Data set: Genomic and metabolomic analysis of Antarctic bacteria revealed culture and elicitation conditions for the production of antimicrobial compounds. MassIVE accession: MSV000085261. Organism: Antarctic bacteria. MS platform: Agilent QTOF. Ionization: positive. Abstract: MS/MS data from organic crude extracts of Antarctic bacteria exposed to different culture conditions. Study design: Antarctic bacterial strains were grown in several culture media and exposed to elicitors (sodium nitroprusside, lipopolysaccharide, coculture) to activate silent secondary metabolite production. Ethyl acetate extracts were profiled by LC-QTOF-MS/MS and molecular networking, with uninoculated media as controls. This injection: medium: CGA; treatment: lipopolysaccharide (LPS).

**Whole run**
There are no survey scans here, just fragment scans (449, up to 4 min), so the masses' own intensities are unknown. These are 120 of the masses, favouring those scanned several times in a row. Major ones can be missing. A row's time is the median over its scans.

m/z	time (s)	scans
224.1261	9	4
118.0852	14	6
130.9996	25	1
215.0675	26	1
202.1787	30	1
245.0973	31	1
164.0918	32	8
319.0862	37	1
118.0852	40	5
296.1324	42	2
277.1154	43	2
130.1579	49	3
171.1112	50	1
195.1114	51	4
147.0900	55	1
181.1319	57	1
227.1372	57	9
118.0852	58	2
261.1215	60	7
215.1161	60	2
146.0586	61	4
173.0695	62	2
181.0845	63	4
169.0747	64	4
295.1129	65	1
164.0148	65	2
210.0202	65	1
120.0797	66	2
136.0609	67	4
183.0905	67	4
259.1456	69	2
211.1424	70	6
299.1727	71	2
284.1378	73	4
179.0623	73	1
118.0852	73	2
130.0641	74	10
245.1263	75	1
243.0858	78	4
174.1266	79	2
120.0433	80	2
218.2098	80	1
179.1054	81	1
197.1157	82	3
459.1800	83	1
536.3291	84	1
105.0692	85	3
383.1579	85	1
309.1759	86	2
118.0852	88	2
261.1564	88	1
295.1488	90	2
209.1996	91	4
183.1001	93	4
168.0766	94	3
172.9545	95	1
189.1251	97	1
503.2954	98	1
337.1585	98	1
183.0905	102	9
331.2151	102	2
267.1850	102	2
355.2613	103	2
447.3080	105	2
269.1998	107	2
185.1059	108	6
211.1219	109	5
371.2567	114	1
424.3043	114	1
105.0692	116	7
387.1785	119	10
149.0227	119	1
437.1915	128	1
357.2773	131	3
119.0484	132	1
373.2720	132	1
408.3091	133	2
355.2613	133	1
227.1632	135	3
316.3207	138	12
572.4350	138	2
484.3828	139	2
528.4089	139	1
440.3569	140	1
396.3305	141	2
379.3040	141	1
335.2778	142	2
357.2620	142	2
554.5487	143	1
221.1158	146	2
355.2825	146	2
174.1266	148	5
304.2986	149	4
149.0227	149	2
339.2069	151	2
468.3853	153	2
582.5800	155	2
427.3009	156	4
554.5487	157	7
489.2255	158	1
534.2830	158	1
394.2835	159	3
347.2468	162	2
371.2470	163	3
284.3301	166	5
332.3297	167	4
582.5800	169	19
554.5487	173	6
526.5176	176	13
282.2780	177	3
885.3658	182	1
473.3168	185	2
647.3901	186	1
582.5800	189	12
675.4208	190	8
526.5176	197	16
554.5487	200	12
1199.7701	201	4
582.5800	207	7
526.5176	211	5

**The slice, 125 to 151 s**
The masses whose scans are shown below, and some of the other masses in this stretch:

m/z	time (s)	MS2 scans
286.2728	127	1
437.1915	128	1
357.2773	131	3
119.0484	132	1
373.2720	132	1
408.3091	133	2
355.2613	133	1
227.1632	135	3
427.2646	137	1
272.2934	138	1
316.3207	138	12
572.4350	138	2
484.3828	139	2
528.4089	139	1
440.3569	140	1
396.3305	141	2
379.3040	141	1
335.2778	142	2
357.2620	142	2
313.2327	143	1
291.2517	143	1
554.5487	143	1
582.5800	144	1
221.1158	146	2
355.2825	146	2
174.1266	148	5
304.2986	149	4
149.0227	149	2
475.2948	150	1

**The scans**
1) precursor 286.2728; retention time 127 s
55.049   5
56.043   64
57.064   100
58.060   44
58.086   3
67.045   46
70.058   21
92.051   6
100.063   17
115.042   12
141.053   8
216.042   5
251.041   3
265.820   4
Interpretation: Tentative composition C17H36NO2+. Some main peaks are unassigned, so the spectrum may be mixed.

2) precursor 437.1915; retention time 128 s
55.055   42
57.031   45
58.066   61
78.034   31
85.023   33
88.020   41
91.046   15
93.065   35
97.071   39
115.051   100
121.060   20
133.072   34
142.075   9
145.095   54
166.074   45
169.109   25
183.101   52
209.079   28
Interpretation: Tentative composition C24H30NaO6+. A better scan would help confirm this. Some main peaks are unassigned, so the spectrum may be mixed.

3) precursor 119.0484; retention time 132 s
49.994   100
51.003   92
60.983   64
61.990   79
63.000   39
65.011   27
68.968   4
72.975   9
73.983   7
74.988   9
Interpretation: Tentative composition C8H7O+. Some main peaks are unassigned, so the spectrum may be mixed.

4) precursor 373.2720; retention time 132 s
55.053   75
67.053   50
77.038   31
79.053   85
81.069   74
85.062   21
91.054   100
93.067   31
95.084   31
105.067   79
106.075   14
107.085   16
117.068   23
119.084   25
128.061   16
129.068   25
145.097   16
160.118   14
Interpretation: Ion C24H37O3+, likely [M+H]+ of C24H36O3; structure open. (p = 0.75). Class: Steroids and steroid derivatives.
Peaks: 55.053 C4H7+ | 67.053 C5H7+ | 77.038 C6H5+ | 79.053 C6H7+ | 81.069 C6H9+ | 91.054 C7H7+ | 95.084 C7H11+ | 107.085 C8H11+ | 117.068 C9H9+ | 119.084 C9H11+ | 129.068 C10H9+

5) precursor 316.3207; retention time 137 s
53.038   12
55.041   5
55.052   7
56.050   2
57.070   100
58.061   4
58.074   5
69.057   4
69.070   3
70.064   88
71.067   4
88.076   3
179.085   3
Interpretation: [M+H]+ of C19H41NO2; a weak lead is 2-[2-hydroxyethyl(pentadecyl)amino]ethanol, CCCCCCCCCCCCCCCN(CCO)CCO or something close to it. (p = 0.55). Class: Organonitrogen compounds.
Peaks: 53.038 C4H5+ | 57.070 C4H9+ | 70.064 C4H8N+

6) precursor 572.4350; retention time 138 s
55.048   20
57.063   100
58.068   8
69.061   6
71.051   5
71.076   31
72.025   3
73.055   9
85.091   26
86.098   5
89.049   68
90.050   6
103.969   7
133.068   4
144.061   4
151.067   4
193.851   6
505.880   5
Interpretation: Ion formula C28H62NO10+; adduct and structure open. A better scan would help confirm this. Some main peaks are unassigned, so the spectrum may be mixed.

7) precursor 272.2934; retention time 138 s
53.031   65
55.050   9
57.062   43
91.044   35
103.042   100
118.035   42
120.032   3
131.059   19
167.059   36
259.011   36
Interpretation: Tentative composition C17H38NO+. A better scan would help confirm this. Some main peaks are unassigned, so the spectrum may be mixed.

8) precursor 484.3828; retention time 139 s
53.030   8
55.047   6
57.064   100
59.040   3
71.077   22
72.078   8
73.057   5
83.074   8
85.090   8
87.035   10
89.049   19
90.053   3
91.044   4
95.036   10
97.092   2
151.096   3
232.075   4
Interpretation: Tentative composition C24H54NO8+. A better scan would help confirm this. Some main peaks are unassigned, so the spectrum may be mixed.

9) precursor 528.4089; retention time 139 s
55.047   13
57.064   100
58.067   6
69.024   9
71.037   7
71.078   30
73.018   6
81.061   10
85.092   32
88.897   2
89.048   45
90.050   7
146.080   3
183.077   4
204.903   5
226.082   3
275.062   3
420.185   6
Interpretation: Tentative composition C26H58NO9+. A better scan would help confirm this. Some main peaks are unassigned, so the spectrum may be mixed.

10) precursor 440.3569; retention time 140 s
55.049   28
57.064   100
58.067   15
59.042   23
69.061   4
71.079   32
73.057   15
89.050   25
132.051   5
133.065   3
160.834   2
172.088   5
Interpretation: Tentative composition C22H50NO7+. A better scan would help confirm this. Some main peaks are unassigned, so the spectrum may be mixed.

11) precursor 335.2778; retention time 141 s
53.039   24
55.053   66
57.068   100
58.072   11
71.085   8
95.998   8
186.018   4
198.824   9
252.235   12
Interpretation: Tentative composition C18H39O5+. (p = 0.72).
Possible structures for C18H38O5 [M+H]+ (probability): 2-[2-[2-(2-decoxyethoxy)ethoxy]ethoxy]ethanol, CCCCCCCCCCOCCOCCOCCOCCO: 0.25 | 2-[2-[2-[2-(8-methylnonoxy)ethoxy]ethoxy]ethoxy]ethanol, CC(C)CCCCCCCOCCOCCOCCOCCO: 0.04 | 2-[2-[2-[2-(3-methylnonoxy)ethoxy]ethoxy]ethoxy]ethanol, CCCCCCC(C)CCOCCOCCOCCOCCO: 0.03 | other: 0.68
Peaks: 53.039 C4H5+ | 55.053 C4H7+ | 57.068 C4H9+ | 71.085 C5H11+

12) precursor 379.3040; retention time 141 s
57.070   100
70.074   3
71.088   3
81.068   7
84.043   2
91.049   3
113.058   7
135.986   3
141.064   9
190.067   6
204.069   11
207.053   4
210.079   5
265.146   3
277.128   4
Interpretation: Tentative composition C20H43O6+. This ion alone may not settle the call. (p = 0.73).
Peaks: 57.070 C4H9+ | 81.068 C6H9+ | 113.058 C6H9O2+

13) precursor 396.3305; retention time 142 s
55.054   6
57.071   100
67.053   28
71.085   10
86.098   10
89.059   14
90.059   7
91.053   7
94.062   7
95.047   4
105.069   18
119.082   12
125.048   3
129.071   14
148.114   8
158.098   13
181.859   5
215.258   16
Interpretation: [M+NH4]+ of C20H42O6; a weak lead is 2-[2-[2-[2-(2-decoxyethoxy)ethoxy]ethoxy]ethoxy]ethanol, CCCCCCCCCCOCCOCCOCCOCCOCCO or something close to it. (p = 0.56).
Peaks: 55.054 C4H7+ | 57.071 C4H9+ | 67.053 C5H7+ | 71.085 C5H11+ | 89.059 C4H9O2+ | 91.053 C7H7+ | 105.069 C8H9+ | 129.071 C10H9+

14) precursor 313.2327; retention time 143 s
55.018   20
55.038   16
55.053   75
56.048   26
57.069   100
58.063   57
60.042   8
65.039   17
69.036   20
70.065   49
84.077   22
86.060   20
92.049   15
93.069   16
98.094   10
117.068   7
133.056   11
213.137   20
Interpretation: Small ions: 86.060 C4H8NO+, 70.065 C4H8N+, 65.039 C5H5+, 57.069 C4H9+, 56.048 C3H6N+, 55.053 C4H7+, 55.018 C3H3O+. Commonly read as 70.065 (proline immonium), though other structures fit. No confident formula. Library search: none.

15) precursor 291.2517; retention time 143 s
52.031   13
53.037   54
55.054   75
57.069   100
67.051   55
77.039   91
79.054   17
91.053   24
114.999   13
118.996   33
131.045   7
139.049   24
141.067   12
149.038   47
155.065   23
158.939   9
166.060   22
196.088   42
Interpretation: Tentative composition C16H35O4+. A better scan would help confirm this. (p = 0.73).
Peaks: 53.037 C4H5+ | 55.054 C4H7+ | 57.069 C4H9+ | 77.039 C6H5+ | 79.054 C6H7+ | 91.053 C7H7+

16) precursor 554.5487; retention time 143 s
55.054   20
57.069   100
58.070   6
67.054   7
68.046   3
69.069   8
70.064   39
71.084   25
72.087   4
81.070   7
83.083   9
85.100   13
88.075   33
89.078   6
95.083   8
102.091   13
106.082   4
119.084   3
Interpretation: Tentative composition C35H72NO3+. (p = 0.88).
Peaks: 55.054 C4H7+ | 57.069 C4H9+ | 67.054 C5H7+ | 69.069 C5H9+ | 71.084 C5H11+ | 81.070 C6H9+ | 85.100 C6H13+

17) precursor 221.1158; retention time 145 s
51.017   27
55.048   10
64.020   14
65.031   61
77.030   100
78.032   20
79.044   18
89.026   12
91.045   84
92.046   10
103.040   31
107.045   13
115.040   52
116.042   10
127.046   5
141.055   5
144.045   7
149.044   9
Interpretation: Ion formula C13H17O3+; adduct and structure open. A better scan would help confirm this. Some main peaks are unassigned, so the spectrum may be mixed.

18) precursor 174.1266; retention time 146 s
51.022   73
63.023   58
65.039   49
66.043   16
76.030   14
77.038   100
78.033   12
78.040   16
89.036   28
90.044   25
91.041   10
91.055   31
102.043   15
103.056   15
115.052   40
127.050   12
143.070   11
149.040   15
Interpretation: [M+H]+ of C12H15N; best candidate, uncertain: 2,2,4-Trimethyl-1,2-dihydroquinoline, CC1=CC(C)(C)Nc2ccccc21. (p = 0.55).
Possible structures for C12H15N [M+H]+ (probability): 2,2,4-Trimethyl-1,2-dihydroquinoline, CC1=CC(C)(C)Nc2ccccc21: 0.55 | other: 0.45
Peaks: 51.022 C4H3+ | 63.023 C5H3+ | 65.039 C5H5+ | 77.038 C6H5+ (C6H11N lost) | 78.033 C5H4N+ (C7H12 lost) | 91.055 C7H7+ (C5H9N lost)

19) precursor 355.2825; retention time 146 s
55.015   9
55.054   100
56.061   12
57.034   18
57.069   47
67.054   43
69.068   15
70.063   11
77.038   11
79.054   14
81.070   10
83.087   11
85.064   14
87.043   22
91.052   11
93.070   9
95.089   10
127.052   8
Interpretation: Small ions: 93.070 C7H9+, 87.043 C4H7O2+, 83.087 C6H11+, 81.070 C6H9+, 79.054 C6H7+, 70.063 C4H8N+, 57.069 C4H9+, 57.034 C3H5O+, 55.054 C4H7+. No confident formula. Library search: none.

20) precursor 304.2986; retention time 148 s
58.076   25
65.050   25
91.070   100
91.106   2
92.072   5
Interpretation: Ion formula C21H38N+; adduct and structure open. Some main peaks are unassigned, so the spectrum may be mixed.

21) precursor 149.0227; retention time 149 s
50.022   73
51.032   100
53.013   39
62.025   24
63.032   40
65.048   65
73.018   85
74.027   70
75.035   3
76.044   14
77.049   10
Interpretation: Tentative composition C8H5O3+. Some main peaks are unassigned, so the spectrum may be mixed.

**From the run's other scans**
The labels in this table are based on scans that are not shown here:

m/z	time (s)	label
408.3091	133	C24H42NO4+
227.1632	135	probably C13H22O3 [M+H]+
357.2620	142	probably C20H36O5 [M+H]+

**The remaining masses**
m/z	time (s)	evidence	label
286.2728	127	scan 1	tentatively C17H36NO2+ (the spectrum may be mixed)
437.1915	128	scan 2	tentatively C24H30NaO6+ (the spectrum may be mixed)
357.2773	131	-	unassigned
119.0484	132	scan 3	tentatively C8H7O+ (the spectrum may be mixed)
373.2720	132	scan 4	probably C24H36O3 [M+H]+
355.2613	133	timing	probably [M+H-H2O]+ of the molecule that gives 373.2720 (C24H36O3)
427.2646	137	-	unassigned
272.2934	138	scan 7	tentatively C17H38NO+ (the spectrum may be mixed)
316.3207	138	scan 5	tentatively 2-[2-hydroxyethyl(pentadecyl)amino]ethanol or an isomer, C19H41NO2 [M+H]+, usually a lab contaminant
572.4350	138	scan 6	probably C28H62NO10+ (the spectrum may be mixed), in a PEG-type series, so probably a contaminant
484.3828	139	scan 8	tentatively C24H54NO8+ (the spectrum may be mixed), in a PEG-type series, so probably a contaminant
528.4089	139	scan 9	tentatively C26H58NO9+ (the spectrum may be mixed), in a PEG-type series, so probably a contaminant
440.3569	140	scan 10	tentatively C22H50NO7+ (the spectrum may be mixed), in a PEG-type series, so probably a contaminant
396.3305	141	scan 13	tentatively 2-[2-[2-[2-(2-decoxyethoxy)ethoxy]ethoxy]ethoxy]ethanol or an isomer, C20H42O6 [M+NH4]+, usually a lab contaminant
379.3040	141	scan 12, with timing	probably [M+H]+ of the molecule that gives 396.3305 (C20H42O6), usually a lab contaminant
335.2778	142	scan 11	tentatively C18H39O5+
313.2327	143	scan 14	unassigned
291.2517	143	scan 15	tentatively C16H35O4+
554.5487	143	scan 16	tentatively C35H72NO3+
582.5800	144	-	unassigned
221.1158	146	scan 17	probably C13H17O3+ (the spectrum may be mixed)
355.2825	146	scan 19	unassigned
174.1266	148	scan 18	tentatively 2,2,4-Trimethyl-1,2-dihydroquinoline, C12H15N [M+H]+, usually a lab contaminant
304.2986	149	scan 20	probably C21H38N+ (the spectrum may be mixed)
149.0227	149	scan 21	tentatively C8H5O3+ (the spectrum may be mixed)
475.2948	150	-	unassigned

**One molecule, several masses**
- At 132 s, 2 masses probably come from one molecule, C24H36O3: 373.2720 [M+H]+ and 355.2613 [M+H-H2O]+.
- At 141 s, 2 masses probably come from one molecule, tentatively 2-[2-[2-[2-(2-decoxyethoxy)ethoxy]ethoxy]ethoxy]ethanol or an isomer (C20H42O6), usually a lab contaminant: 396.3305 [M+NH4]+ and 379.3040 [M+H]+.